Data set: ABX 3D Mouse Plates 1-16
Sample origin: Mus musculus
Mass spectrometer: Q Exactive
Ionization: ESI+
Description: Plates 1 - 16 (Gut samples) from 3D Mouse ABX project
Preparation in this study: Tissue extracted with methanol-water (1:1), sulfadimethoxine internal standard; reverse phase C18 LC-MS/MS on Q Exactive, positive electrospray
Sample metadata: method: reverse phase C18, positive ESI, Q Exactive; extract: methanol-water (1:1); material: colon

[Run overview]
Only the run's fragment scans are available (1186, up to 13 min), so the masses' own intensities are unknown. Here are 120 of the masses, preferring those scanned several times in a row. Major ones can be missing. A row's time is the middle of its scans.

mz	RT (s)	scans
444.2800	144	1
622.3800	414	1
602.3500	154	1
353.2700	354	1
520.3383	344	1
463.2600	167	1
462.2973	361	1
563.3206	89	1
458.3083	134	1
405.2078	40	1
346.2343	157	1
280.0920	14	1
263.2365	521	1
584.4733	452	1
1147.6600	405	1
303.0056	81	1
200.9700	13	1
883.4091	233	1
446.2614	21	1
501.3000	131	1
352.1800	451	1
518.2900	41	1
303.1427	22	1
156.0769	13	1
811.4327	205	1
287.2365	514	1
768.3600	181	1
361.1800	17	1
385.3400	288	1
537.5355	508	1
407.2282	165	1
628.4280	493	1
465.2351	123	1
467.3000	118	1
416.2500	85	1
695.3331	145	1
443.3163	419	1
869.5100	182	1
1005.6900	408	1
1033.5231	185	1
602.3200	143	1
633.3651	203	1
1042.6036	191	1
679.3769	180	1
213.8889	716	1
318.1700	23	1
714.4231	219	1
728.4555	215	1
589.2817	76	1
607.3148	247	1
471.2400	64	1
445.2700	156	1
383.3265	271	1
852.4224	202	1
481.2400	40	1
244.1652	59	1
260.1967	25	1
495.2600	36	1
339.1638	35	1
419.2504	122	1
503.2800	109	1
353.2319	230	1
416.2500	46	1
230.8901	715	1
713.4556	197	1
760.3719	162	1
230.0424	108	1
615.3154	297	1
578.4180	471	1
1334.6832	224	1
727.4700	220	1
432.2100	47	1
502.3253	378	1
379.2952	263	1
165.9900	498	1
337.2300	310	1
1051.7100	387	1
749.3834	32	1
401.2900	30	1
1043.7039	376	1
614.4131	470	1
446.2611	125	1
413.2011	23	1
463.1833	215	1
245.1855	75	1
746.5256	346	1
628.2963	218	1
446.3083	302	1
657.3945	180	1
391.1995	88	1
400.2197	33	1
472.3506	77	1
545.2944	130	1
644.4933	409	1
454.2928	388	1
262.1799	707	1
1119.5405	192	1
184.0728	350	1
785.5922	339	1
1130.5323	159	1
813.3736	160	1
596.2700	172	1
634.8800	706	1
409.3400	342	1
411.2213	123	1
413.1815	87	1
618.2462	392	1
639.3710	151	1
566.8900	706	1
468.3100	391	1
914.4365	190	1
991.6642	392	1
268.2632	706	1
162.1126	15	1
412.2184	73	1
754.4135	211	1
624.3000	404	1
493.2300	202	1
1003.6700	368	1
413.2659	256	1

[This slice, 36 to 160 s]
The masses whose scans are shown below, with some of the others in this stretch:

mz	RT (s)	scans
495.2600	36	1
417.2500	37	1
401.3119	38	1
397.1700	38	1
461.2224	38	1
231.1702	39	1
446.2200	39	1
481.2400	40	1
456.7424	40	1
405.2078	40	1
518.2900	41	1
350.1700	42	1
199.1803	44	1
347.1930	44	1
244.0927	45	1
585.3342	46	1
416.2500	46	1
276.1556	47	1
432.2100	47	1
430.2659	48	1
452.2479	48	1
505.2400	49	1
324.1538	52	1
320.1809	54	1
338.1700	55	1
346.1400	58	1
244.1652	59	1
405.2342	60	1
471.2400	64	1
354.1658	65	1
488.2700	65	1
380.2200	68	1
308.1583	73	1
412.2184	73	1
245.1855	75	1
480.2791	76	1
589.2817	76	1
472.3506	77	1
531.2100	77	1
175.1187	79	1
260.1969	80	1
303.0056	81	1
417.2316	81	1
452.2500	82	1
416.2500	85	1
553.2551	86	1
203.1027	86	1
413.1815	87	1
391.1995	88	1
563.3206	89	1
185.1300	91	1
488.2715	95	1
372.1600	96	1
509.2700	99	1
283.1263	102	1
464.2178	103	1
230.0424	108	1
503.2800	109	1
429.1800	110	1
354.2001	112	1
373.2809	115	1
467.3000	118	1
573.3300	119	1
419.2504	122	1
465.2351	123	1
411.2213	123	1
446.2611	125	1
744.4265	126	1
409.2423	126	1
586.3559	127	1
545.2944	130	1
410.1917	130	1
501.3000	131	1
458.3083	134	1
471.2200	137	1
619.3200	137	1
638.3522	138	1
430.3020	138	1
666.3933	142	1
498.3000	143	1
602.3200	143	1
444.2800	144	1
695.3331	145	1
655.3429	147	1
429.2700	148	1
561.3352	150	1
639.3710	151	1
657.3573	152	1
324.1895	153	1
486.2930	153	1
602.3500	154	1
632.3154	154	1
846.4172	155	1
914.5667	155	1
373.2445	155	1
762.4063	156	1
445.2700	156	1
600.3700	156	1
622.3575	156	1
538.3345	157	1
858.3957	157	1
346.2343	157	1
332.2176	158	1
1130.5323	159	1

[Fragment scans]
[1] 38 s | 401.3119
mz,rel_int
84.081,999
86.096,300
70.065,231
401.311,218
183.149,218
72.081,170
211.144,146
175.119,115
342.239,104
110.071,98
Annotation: Ion formula probably C20H41N4O4+. Confidence 0.74.
Fragment ions: m/z 401.311 C20H41N4O4+ precursor | m/z 342.239 C17H32N3O4+ | m/z 211.144 C11H19N2O2+ | m/z 183.149 C10H19N2O+ | m/z 175.119 C6H15N4O2+ | m/z 110.071 C5H8N3+ | m/z 86.096 C5H12N+ | m/z 84.081 C5H10N+ | m/z 72.081 C4H10N+ | m/z 70.065 C4H8N+

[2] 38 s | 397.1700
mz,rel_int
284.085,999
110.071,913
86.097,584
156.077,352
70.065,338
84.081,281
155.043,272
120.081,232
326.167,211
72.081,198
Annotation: Low-mass fragments fit 156.077 C6H10N3O2+, 120.081 C8H10N+, 110.071 C5H8N3+, 86.097 C5H12N+, 84.081 C5H10N+, 72.081 C4H10N+, 70.065 C4H8N+.

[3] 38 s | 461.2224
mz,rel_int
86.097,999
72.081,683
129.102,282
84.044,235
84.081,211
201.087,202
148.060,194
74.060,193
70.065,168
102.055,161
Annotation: Ion C19H33N4O9+, likely [M+H]+ of C19H32N4O9; structure open. This scan alone may not settle the call. Confidence 0.71.
Fragment ions: m/z 201.087 C8H13N2O4+ | m/z 148.060 C5H10NO4+ | m/z 102.055 C4H8NO2+ | m/z 86.097 C5H12N+ | m/z 84.081 C5H10N+ | m/z 84.044 C4H6NO+ | m/z 74.060 C3H8NO+ | m/z 72.081 C4H10N+ | m/z 70.065 C4H8N+

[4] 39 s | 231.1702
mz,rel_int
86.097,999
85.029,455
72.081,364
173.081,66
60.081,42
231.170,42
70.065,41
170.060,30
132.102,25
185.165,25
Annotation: Ion C11H23N2O3+, likely [M+H]+ of C11H22N2O3; structure open. Confidence 0.93. Class: Carboxylic acids and derivatives.
Fragment ions: m/z 231.170 C11H23N2O3+ precursor | m/z 86.097 C5H12N+ | m/z 85.029 C4H5O2+ | m/z 72.081 C4H10N+ | m/z 70.065 C4H8N+ | m/z 60.081 C3H10N+
Chance of each structure for C11H22N2O3 [M+H]+: H-Ile-Val-OH, CCC(C)C(N)C(=O)NC(C(=O)O)C(C)C, p=0.11 | Leucylvaline, CC(C)CC(N)C(=O)NC(C(=O)O)C(C)C, p=0.05 | none of these, p=0.84

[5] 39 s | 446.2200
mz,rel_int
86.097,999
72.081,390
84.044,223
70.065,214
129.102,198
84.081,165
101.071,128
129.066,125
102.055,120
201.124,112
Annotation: Low-mass fragments fit 129.066 C5H9N2O2+, 102.055 C4H8NO2+, 101.071 C4H9N2O+, 86.097 C5H12N+, 84.081 C5H10N+, 84.044 C4H6NO+, 72.081 C4H10N+, 70.065 C4H8N+.

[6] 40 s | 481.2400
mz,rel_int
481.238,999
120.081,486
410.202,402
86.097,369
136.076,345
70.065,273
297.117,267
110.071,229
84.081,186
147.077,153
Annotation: Ion formula probably C19H34N6NaO7+. This ion alone may not settle the call. Confidence 0.73.
Fragment ions: m/z 481.238 C19H34N6NaO7+ precursor | m/z 147.077 C5H11N2O3+ | m/z 136.076 C8H10NO+ | m/z 120.081 C8H10N+ | m/z 110.071 C5H8N3+ | m/z 86.097 C5H12N+ | m/z 84.081 C5H10N+ | m/z 70.065 C4H8N+

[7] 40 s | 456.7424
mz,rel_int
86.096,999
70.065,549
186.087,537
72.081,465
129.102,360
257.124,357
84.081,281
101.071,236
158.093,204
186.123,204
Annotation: Low-mass fragments fit 158.093 C6H12N3O2+, 101.071 C4H9N2O+, 86.096 C5H12N+, 84.081 C5H10N+, 72.081 C4H10N+, 70.065 C4H8N+.

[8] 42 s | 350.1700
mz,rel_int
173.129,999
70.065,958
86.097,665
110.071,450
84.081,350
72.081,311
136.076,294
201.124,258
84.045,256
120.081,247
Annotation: Ion formula probably C17H24N3O5+. This scan alone may not settle the call. Confidence 0.62.
Fragment ions: m/z 201.124 C9H17N2O3+ | m/z 173.129 C8H17N2O2+ | m/z 136.076 C8H10NO+ | m/z 120.081 C8H10N+ | m/z 110.071 C5H8N3+ | m/z 86.097 C5H12N+ | m/z 84.081 C5H10N+ | m/z 84.045 C4H6NO+ | m/z 72.081 C4H10N+ | m/z 70.065 C4H8N+
Chance of each structure for C17H23N3O5 [M+H]+: Pro-Tyr-Ala, CC(NC(=O)C(Cc1ccc(O)cc1)NC(=O)C1CCCN1)C(=O)O, p=0.35 | none of these, p=0.65

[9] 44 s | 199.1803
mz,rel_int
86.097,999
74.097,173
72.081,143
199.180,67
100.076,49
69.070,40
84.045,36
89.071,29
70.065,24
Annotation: The ion is C11H23N2O+. Confidence 0.94.
Fragment ions: m/z 199.180 C11H23N2O+ precursor | m/z 100.076 C5H10NO+ | m/z 86.097 C5H12N+ | m/z 74.097 C4H12N+ | m/z 72.081 C4H10N+

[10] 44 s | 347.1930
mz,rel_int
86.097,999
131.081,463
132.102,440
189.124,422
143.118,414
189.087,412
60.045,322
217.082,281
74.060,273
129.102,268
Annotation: Ion C14H27N4O6+, likely [M+H]+ of C14H26N4O6; structure open. Confidence 0.91. Class: Polypeptides.
Fragment ions: m/z 217.082 C8H13N2O5+ | m/z 189.124 C8H17N2O3+ | m/z 189.087 C7H13N2O4+ | m/z 143.118 C7H15N2O+ | m/z 132.102 C6H14NO2+ | m/z 131.081 C5H11N2O2+ | m/z 86.097 C5H12N+ | m/z 74.060 C3H8NO+ | m/z 60.045 C2H6NO+

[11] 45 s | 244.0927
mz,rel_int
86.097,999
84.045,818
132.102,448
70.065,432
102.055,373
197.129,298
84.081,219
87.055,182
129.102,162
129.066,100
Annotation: The ion is C9H14N3O5+. Confidence 0.98. Class: Carboxylic acids and derivatives.
Fragment ions: m/z 132.102 C6H14NO2+ | m/z 129.066 C5H9N2O2+ | m/z 102.055 C4H8NO2+ | m/z 87.055 C3H7N2O+ | m/z 86.097 C5H12N+ | m/z 84.081 C5H10N+ | m/z 84.045 C4H6NO+ | m/z 70.065 C4H8N+

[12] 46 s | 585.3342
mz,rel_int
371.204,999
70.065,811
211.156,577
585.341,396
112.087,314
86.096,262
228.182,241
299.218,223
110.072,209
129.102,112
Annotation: Ion C25H45N8O8+, likely [M+H]+ of C25H44N8O8; structure open. Confidence 0.92. Class: Polypeptides.
Fragment ions: m/z 585.341 C25H45N8O8+ precursor | m/z 371.204 C15H27N6O5+ | m/z 299.218 C13H27N6O2+ | m/z 228.182 C10H22N5O+ | m/z 211.156 C10H19N4O+ | m/z 112.087 C5H10N3+ | m/z 110.072 C5H8N3+ | m/z 86.096 C5H12N+ | m/z 70.065 C4H8N+
Chance of each structure for C25H44N8O8 [M+H]+: CC(C)C(NC(=O)C1CCCN1C(=O)C(CC(=O)O)NC(=O)C(NC(=O)C(N)CCCNC(=N)N)C(C)C)C(=O)O (in silico), p=0.16 | none of these, p=0.84

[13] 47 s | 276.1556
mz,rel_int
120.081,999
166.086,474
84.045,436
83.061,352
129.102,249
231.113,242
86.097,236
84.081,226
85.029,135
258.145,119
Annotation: Ion C11H22N3O5+, likely [M+H]+ of C11H21N3O5; structure open. Confidence 0.91. Class: Carboxylic acids and derivatives. This scan alone may not settle the call.
Fragment ions: m/z 258.145 C11H20N3O4+ | m/z 166.086 C9H12NO2+ | m/z 120.081 C8H10N+ | m/z 86.097 C5H12N+ | m/z 85.029 C4H5O2+ | m/z 84.081 C5H10N+ | m/z 84.045 C4H6NO+ | m/z 83.061 C4H7N2+

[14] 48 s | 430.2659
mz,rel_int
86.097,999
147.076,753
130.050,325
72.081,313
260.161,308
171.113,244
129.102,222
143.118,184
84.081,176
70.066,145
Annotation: Ion C19H36N5O6+, likely [M+H]+ of C19H35N5O6; structure open. Confidence 0.99.
Fragment ions: m/z 260.161 C11H22N3O4+ | m/z 171.113 C8H15N2O2+ | m/z 147.076 C5H11N2O3+ | m/z 143.118 C7H15N2O+ | m/z 130.050 C5H8NO3+ | m/z 86.097 C5H12N+ | m/z 84.081 C5H10N+ | m/z 72.081 C4H10N+ | m/z 70.066 C4H8N+

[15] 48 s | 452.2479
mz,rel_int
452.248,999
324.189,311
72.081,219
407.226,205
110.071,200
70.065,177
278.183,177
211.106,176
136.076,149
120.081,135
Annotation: Elutes with scan 14, and together they fit one molecule, C19H35N5O6, as [M+H]+ there and [M+Na]+ here. The ion is then C19H35N5NaO6+.
Fragment ions: m/z 452.248 C19H35N5NaO6+ precursor | m/z 407.226 C18H32N4NaO5+ | m/z 136.076 C8H10NO+ | m/z 120.081 C8H10N+ | m/z 110.071 C5H8N3+ | m/z 72.081 C4H10N+ | m/z 70.065 C4H8N+

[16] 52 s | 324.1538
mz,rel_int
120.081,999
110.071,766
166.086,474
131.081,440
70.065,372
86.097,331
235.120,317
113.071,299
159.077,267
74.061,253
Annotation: Ion C15H22N3O5+, likely [M+H]+ of C15H21N3O5; structure open. Confidence 0.95.
Fragment ions: m/z 235.120 C13H17NO3+• | m/z 166.086 C9H12NO2+ | m/z 159.077 C6H11N2O3+ | m/z 131.081 C5H11N2O2+ | m/z 120.081 C8H10N+ | m/z 113.071 C5H9N2O+ | m/z 110.071 C5H8N3+ | m/z 86.097 C5H12N+ | m/z 74.061 C3H8NO+ | m/z 70.065 C4H8N+
Chance of each structure for C15H21N3O5 [M+H]+: Ala-Ser-Phe, CC(N)C(=O)NC(CO)C(=O)NC(Cc1ccccc1)C(=O)O, p=0.22 | Gly-Thr-Phe, CC(O)C(NC(=O)CN)C(=O)NC(Cc1ccccc1)C(=O)O, p=0.03 | none of these, p=0.75

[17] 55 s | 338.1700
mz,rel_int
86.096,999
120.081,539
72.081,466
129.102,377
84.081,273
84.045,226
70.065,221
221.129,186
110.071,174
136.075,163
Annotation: Ion C16H24N3O5+, likely [M+H]+ of C16H23N3O5; structure open. Confidence 0.91.
Fragment ions: m/z 221.129 C12H17N2O2+ | m/z 136.075 C8H10NO+ | m/z 120.081 C8H10N+ | m/z 110.071 C5H8N3+ | m/z 86.096 C5H12N+ | m/z 84.081 C5H10N+ | m/z 84.045 C4H6NO+ | m/z 72.081 C4H10N+ | m/z 70.065 C4H8N+

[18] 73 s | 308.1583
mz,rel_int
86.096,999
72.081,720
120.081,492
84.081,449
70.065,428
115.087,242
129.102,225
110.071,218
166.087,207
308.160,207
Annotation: Ion C15H22N3O4+, likely [M+H]+ of C15H21N3O4; structure open. Confidence 0.94.
Fragment ions: m/z 308.160 C15H22N3O4+ precursor | m/z 166.087 C9H12NO2+ | m/z 120.081 C8H10N+ | m/z 115.087 C5H11N2O+ | m/z 110.071 C5H8N3+ | m/z 86.096 C5H12N+ | m/z 84.081 C5H10N+ | m/z 72.081 C4H10N+ | m/z 70.065 C4H8N+

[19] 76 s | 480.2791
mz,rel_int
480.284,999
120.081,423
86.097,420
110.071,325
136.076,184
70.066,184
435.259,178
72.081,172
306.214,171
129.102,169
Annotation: Mass differences fit CH3NO to 435.259. Low-mass fragments fit 136.076 C8H10NO+, 120.081 C8H10N+, 110.071 C5H8N3+, 86.097 C5H12N+, 72.081 C4H10N+, 70.066 C4H8N+.

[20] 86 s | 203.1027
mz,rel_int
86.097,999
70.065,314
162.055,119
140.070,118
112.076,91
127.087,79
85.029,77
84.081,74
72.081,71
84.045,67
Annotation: The ion is C8H15N2O4+. Confidence 0.99. Class: Carboxylic acids and derivatives.
Fragment ions: m/z 140.070 C7H10NO2+ | m/z 127.087 C6H11N2O+ | m/z 112.076 C6H10NO+ | m/z 86.097 C5H12N+ | m/z 85.029 C4H5O2+ | m/z 84.081 C5H10N+ | m/z 84.045 C4H6NO+ | m/z 72.081 C4H10N+ | m/z 70.065 C4H8N+

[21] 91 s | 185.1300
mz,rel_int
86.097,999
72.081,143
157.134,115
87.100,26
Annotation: Low-mass fragments fit 157.134 C8H17N2O+, 86.097 C5H12N+, 72.081 C4H10N+.

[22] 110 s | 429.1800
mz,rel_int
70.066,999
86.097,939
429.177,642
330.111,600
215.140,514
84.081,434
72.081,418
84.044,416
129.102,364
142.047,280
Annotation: Low-mass fragments fit 86.097 C5H12N+, 84.081 C5H10N+, 84.044 C4H6NO+, 72.081 C4H10N+, 70.066 C4H8N+.

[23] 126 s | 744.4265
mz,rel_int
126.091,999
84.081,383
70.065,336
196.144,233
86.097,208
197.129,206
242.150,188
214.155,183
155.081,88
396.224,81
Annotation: Low-mass fragments fit 155.081 C7H11N2O2+, 126.091 C7H12NO+, 86.097 C5H12N+, 84.081 C5H10N+, 70.065 C4H8N+. Tentative formulas, best first: C34H63N3NaO13+ 0.28.

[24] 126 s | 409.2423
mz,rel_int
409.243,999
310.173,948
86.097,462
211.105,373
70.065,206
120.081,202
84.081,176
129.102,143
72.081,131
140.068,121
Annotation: Ion C18H34N4NaO5+, likely [M+Na]+ of C18H34N4O5; structure open. Confidence 0.93. Class: Polypeptides. This ion alone may not settle the call.
Fragment ions: m/z 409.243 C18H34N4NaO5+ precursor | m/z 310.173 C13H25N3NaO4+ | m/z 211.105 C8H16N2NaO3+ | m/z 140.068 C5H11NNaO2+ | m/z 120.081 C8H10N+ | m/z 86.097 C5H12N+ | m/z 84.081 C5H10N+ | m/z 72.081 C4H10N+ | m/z 70.065 C4H8N+

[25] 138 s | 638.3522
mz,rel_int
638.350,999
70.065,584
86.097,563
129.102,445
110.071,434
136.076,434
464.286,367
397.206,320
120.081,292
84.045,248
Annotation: Low-mass fragments fit 136.076 C8H10NO+, 120.081 C8H10N+, 110.071 C5H8N3+, 86.097 C5H12N+, 84.045 C4H6NO+, 70.065 C4H8N+.

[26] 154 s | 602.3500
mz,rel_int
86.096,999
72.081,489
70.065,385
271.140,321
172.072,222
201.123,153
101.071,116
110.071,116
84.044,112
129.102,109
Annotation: Ion formula probably C26H48N7O9+. Confidence 0.69.
Fragment ions: m/z 271.140 C11H19N4O4+ | m/z 201.123 C9H17N2O3+ | m/z 172.072 C6H10N3O3+ | m/z 110.071 C5H8N3+ | m/z 101.071 C4H9N2O+ | m/z 86.096 C5H12N+ | m/z 84.044 C4H6NO+ | m/z 72.081 C4H10N+ | m/z 70.065 C4H8N+

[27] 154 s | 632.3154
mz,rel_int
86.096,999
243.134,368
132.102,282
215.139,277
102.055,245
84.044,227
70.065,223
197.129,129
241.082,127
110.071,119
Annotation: Ion C27H46N5O12+, likely [M+H]+ of C27H45N5O12; structure open. Confidence 0.92.
Fragment ions: m/z 243.134 C11H19N2O4+ | m/z 241.082 C10H13N2O5+ | m/z 215.139 C10H19N2O3+ | m/z 197.129 C10H17N2O2+ | m/z 132.102 C6H14NO2+ | m/z 110.071 C5H8N3+ | m/z 102.055 C4H8NO2+ | m/z 86.096 C5H12N+ | m/z 84.044 C4H6NO+ | m/z 70.065 C4H8N+

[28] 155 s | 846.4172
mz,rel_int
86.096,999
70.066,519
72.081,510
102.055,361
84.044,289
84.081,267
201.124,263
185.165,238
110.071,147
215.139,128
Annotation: Ion C35H60N9O15+, likely [M+H]+ of C35H59N9O15; structure open. This scan alone may not settle the call. Confidence 0.76.
Fragment ions: m/z 215.139 C10H19N2O3+ | m/z 201.124 C9H17N2O3+ | m/z 185.165 C10H21N2O+ | m/z 110.071 C5H8N3+ | m/z 102.055 C4H8NO2+ | m/z 86.096 C5H12N+ | m/z 84.081 C5H10N+ | m/z 84.044 C4H6NO+ | m/z 72.081 C4H10N+ | m/z 70.066 C4H8N+

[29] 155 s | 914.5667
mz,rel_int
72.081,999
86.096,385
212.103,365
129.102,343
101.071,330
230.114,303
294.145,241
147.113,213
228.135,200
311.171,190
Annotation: Ion formula probably C41H76N11O12+. Confidence 0.69.
Fragment ions: m/z 294.145 C14H20N3O4+ | m/z 230.114 C9H16N3O4+ | m/z 228.135 C10H18N3O3+ | m/z 212.103 C9H14N3O3+ | m/z 147.113 C6H15N2O2+ | m/z 101.071 C4H9N2O+ | m/z 86.096 C5H12N+ | m/z 72.081 C4H10N+

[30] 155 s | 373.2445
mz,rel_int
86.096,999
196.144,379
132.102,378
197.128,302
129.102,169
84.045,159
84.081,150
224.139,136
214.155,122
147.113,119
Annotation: Ion C17H33N4O5+, likely [M+H]+ of C17H32N4O5; structure open. Confidence 0.98.
Fragment ions: m/z 224.139 C11H18N3O2+ | m/z 214.155 C10H20N3O2+ | m/z 197.128 C10H17N2O2+ | m/z 196.144 C10H18N3O+ | m/z 147.113 C6H15N2O2+ | m/z 132.102 C6H14NO2+ | m/z 86.096 C5H12N+ | m/z 84.081 C5H10N+ | m/z 84.045 C4H6NO+
Chance of each structure for C17H32N4O5 [M+H]+: Gln-Ile-Leu, CCC(C)C(NC(=O)C(N)CCC(N)=O)C(=O)NC(CC(C)C)C(=O)O, p=0.08 | Gln-Leu-Ile, CCC(C)C(NC(=O)C(CC(C)C)NC(=O)C(N)CCC(N)=O)C(=O)O, p=0.05 | Gln-Leu-Leu, CC(C)CC(NC(=O)C(CC(C)C)NC(=O)C(N)CCC(N)=O)C(=O)O, p=0.05 | none of these, p=0.82

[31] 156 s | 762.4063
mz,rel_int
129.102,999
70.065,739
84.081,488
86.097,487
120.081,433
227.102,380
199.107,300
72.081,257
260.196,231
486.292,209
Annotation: Low-mass fragments fit 120.081 C8H10N+, 86.097 C5H12N+, 84.081 C5H10N+, 72.081 C4H10N+, 70.065 C4H8N+.

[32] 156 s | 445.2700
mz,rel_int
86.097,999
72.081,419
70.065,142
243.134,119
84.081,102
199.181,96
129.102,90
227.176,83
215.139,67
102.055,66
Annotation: Tentative formulas, best first: C25H37N2O5+ 0.58. Under C25H37N2O5+: fragment formulas: 243.134 C11H19N2O4+, 227.176 C12H23N2O2+, 215.139 C10H19N2O3+, 199.181 C11H23N2O+, 102.055 C4H8NO2+, 86.097 C5H12N+, 84.081 C5H10N+, 72.081 C4H10N+, 70.065 C4H8N+.

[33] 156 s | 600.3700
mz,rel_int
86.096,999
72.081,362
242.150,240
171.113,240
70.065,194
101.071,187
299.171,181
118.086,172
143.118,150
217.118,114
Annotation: Ion C27H50N7O8+, likely [M+H]+ of C27H49N7O8; structure open. Confidence 0.75.
Fragment ions: m/z 242.150 C11H20N3O3+ | m/z 217.118 C9H17N2O4+ | m/z 171.113 C8H15N2O2+ | m/z 143.118 C7H15N2O+ | m/z 118.086 C5H12NO2+ | m/z 101.071 C4H9N2O+ | m/z 86.096 C5H12N+ | m/z 72.081 C4H10N+ | m/z 70.065 C4H8N+

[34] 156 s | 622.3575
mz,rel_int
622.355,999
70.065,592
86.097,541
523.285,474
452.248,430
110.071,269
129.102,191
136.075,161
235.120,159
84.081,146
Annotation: Low-mass fragments fit 110.071 C5H8N3+, 86.097 C5H12N+, 84.081 C5H10N+, 70.065 C4H8N+.

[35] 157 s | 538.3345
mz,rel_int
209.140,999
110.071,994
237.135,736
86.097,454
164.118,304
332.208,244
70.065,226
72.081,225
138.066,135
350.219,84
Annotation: Ion C25H44N7O6+, likely [M+H]+ of C25H43N7O6; structure open. Confidence 0.96. Class: Polypeptides.
Fragment ions: m/z 350.219 C17H28N5O3+ | m/z 237.135 C11H17N4O2+ | m/z 209.140 C10H17N4O+ | m/z 164.118 C9H14N3+ | m/z 138.066 C6H8N3O+ | m/z 110.071 C5H8N3+ | m/z 86.097 C5H12N+ | m/z 72.081 C4H10N+ | m/z 70.065 C4H8N+

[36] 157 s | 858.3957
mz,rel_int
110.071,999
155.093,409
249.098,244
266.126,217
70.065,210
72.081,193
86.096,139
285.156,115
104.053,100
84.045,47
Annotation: Ion formula probably C35H60N11O10S2+. Confidence 0.70.
Fragment ions: m/z 155.093 C6H11N4O+ | m/z 110.071 C5H8N3+ | m/z 104.053 C4H10NS+ | m/z 86.096 C5H12N+ | m/z 84.045 C4H6NO+ | m/z 72.081 C4H10N+ | m/z 70.065 C4H8N+

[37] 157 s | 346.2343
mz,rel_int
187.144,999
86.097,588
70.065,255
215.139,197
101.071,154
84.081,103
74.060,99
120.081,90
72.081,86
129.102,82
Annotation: Ion C16H32N3O5+, likely [M+H]+ of C16H31N3O5; structure open. Confidence 1.00. Class: Polypeptides.
Fragment ions: m/z 215.139 C10H19N2O3+ | m/z 187.144 C9H19N2O2+ | m/z 120.081 C8H10N+ | m/z 101.071 C4H9N2O+ | m/z 86.097 C5H12N+ | m/z 84.081 C5H10N+ | m/z 74.060 C3H8NO+ | m/z 72.081 C4H10N+ | m/z 70.065 C4H8N+
Chance of each structure for C16H31N3O5 [M+H]+: Thr-Ile-Ile, CCC(C)C(NC(=O)C(NC(=O)C(N)C(C)O)C(C)CC)C(=O)O, p=0.18 | Thr-Leu-Ile, CCC(C)C(NC(=O)C(CC(C)C)NC(=O)C(N)C(C)O)C(=O)O, p=0.05 | Thr-Ile-Leu, CCC(C)C(NC(=O)C(N)C(C)O)C(=O)NC(CC(C)C)C(=O)O, p=0.04 | none of these, p=0.73

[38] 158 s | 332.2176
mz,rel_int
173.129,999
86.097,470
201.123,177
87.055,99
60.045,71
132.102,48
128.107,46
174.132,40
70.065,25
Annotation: Ion C15H30N3O5+, likely [M+H]+ of C15H29N3O5; structure open. Confidence 0.99. Class: Carboxylic acids and derivatives.
Fragment ions: m/z 201.123 C9H17N2O3+ | m/z 173.129 C8H17N2O2+ | m/z 132.102 C6H14NO2+ | m/z 128.107 C7H14NO+ | m/z 87.055 C3H7N2O+ | m/z 86.097 C5H12N+ | m/z 60.045 C2H6NO+
Chance of each structure for C15H29N3O5 [M+H]+: Ser-Ile-Ile, CCC(C)C(NC(=O)C(NC(=O)C(N)CO)C(C)CC)C(=O)O, p=0.16 | Ser-Ile-Leu, CCC(C)C(NC(=O)C(N)CO)C(=O)NC(CC(C)C)C(=O)O, p=0.10 | Ser-Leu-Leu, CC(C)CC(NC(=O)C(CC(C)C)NC(=O)C(N)CO)C(=O)O, p=0.04 | Ser-Leu-Ile, CCC(C)C(NC(=O)C(CC(C)C)NC(=O)C(N)CO)C(=O)O, p=0.04 | none of these, p=0.66

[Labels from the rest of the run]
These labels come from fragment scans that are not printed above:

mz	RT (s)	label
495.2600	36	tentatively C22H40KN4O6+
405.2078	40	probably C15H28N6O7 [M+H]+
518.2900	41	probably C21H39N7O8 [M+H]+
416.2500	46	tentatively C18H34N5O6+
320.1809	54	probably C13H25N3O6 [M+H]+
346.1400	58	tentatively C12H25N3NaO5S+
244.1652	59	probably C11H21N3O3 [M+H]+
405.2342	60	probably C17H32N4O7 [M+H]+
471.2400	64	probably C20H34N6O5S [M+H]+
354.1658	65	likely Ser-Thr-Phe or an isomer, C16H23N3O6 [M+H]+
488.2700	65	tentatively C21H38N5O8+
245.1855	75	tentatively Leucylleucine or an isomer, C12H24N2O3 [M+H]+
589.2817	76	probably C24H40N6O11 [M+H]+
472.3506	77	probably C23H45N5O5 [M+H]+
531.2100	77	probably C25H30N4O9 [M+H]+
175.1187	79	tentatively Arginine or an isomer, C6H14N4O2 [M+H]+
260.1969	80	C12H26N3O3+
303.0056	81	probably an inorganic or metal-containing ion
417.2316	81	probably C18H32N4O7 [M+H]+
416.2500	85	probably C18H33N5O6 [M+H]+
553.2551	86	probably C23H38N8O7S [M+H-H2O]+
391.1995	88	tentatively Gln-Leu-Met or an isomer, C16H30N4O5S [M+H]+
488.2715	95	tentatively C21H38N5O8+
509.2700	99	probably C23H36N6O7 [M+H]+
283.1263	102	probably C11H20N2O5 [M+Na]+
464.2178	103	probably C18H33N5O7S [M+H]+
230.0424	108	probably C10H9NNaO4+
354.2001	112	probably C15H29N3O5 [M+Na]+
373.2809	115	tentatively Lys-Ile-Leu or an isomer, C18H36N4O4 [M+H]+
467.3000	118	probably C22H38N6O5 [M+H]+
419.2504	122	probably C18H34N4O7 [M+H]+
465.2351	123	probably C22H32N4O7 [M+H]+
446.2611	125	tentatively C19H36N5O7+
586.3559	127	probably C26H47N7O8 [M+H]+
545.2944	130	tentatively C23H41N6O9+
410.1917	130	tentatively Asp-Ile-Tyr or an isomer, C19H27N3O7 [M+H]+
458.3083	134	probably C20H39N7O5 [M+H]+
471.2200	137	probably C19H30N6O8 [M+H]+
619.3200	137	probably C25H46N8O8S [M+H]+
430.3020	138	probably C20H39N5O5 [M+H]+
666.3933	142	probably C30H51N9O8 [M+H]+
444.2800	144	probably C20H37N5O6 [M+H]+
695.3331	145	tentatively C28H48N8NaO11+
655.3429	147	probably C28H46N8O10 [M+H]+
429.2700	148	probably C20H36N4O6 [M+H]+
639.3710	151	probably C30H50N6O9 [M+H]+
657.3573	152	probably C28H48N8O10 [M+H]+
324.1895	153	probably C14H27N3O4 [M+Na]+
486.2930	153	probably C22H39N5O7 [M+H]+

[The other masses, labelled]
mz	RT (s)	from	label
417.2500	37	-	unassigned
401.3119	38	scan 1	tentatively C20H41N4O4+
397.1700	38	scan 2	unassigned
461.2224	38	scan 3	probably C19H32N4O9 [M+H]+
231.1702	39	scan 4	probably C11H22N2O3 [M+H]+
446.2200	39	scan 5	unassigned
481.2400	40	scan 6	tentatively C19H34N6NaO7+
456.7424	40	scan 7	unassigned
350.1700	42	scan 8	tentatively C17H24N3O5+
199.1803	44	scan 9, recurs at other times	C11H23N2O+ (perhaps background, or a peak's tail)
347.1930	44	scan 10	probably C14H26N4O6 [M+H]+
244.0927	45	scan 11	C9H14N3O5+
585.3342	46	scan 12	probably C25H44N8O8 [M+H]+
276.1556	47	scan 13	probably C11H21N3O5 [M+H]+
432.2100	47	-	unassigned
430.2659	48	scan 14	probably C19H35N5O6 [M+H]+
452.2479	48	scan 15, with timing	probably [M+Na]+ of the molecule that gives 430.2659 (C19H35N5O6)
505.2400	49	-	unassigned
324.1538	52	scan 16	probably C15H21N3O5 [M+H]+
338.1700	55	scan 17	probably C16H23N3O5 [M+H]+
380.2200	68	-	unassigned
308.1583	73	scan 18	probably C15H21N3O4 [M+H]+
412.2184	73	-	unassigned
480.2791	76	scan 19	unassigned
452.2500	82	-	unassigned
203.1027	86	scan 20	C8H15N2O4+
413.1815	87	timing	probably [M+Na]+ of the molecule that gives 391.1995 (tentatively Gln-Leu-Met or an isomer)
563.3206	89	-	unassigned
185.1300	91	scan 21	unassigned
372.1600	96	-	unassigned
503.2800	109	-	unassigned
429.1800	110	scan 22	unassigned
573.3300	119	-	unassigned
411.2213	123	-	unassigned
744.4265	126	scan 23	unassigned
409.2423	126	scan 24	probably C18H34N4O5 [M+Na]+
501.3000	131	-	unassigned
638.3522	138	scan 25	unassigned
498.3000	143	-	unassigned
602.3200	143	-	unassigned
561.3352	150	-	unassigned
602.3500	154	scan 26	tentatively C26H48N7O9+
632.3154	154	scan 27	probably C27H45N5O12 [M+H]+
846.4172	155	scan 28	probably C35H59N9O15 [M+H]+
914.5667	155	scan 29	tentatively C41H76N11O12+
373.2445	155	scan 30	probably C17H32N4O5 [M+H]+
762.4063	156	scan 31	unassigned
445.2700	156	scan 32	unassigned
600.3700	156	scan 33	probably C27H49N7O8 [M+H]+
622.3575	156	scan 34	unassigned
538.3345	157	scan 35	probably C25H43N7O6 [M+H]+
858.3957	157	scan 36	tentatively C35H60N11O10S2+
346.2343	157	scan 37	probably C16H31N3O5 [M+H]+
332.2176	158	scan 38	probably C15H29N3O5 [M+H]+
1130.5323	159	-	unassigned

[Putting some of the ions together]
- At 48 s, 2 masses probably come from one molecule, C19H35N5O6: 430.2659 [M+H]+ and 452.2479 [M+Na]+.
- At 88 s, 2 masses probably come from one molecule, tentatively Gln-Leu-Met or an isomer (C16H30N4O5S): 391.1995 [M+H]+ and 413.1815 [M+Na]+.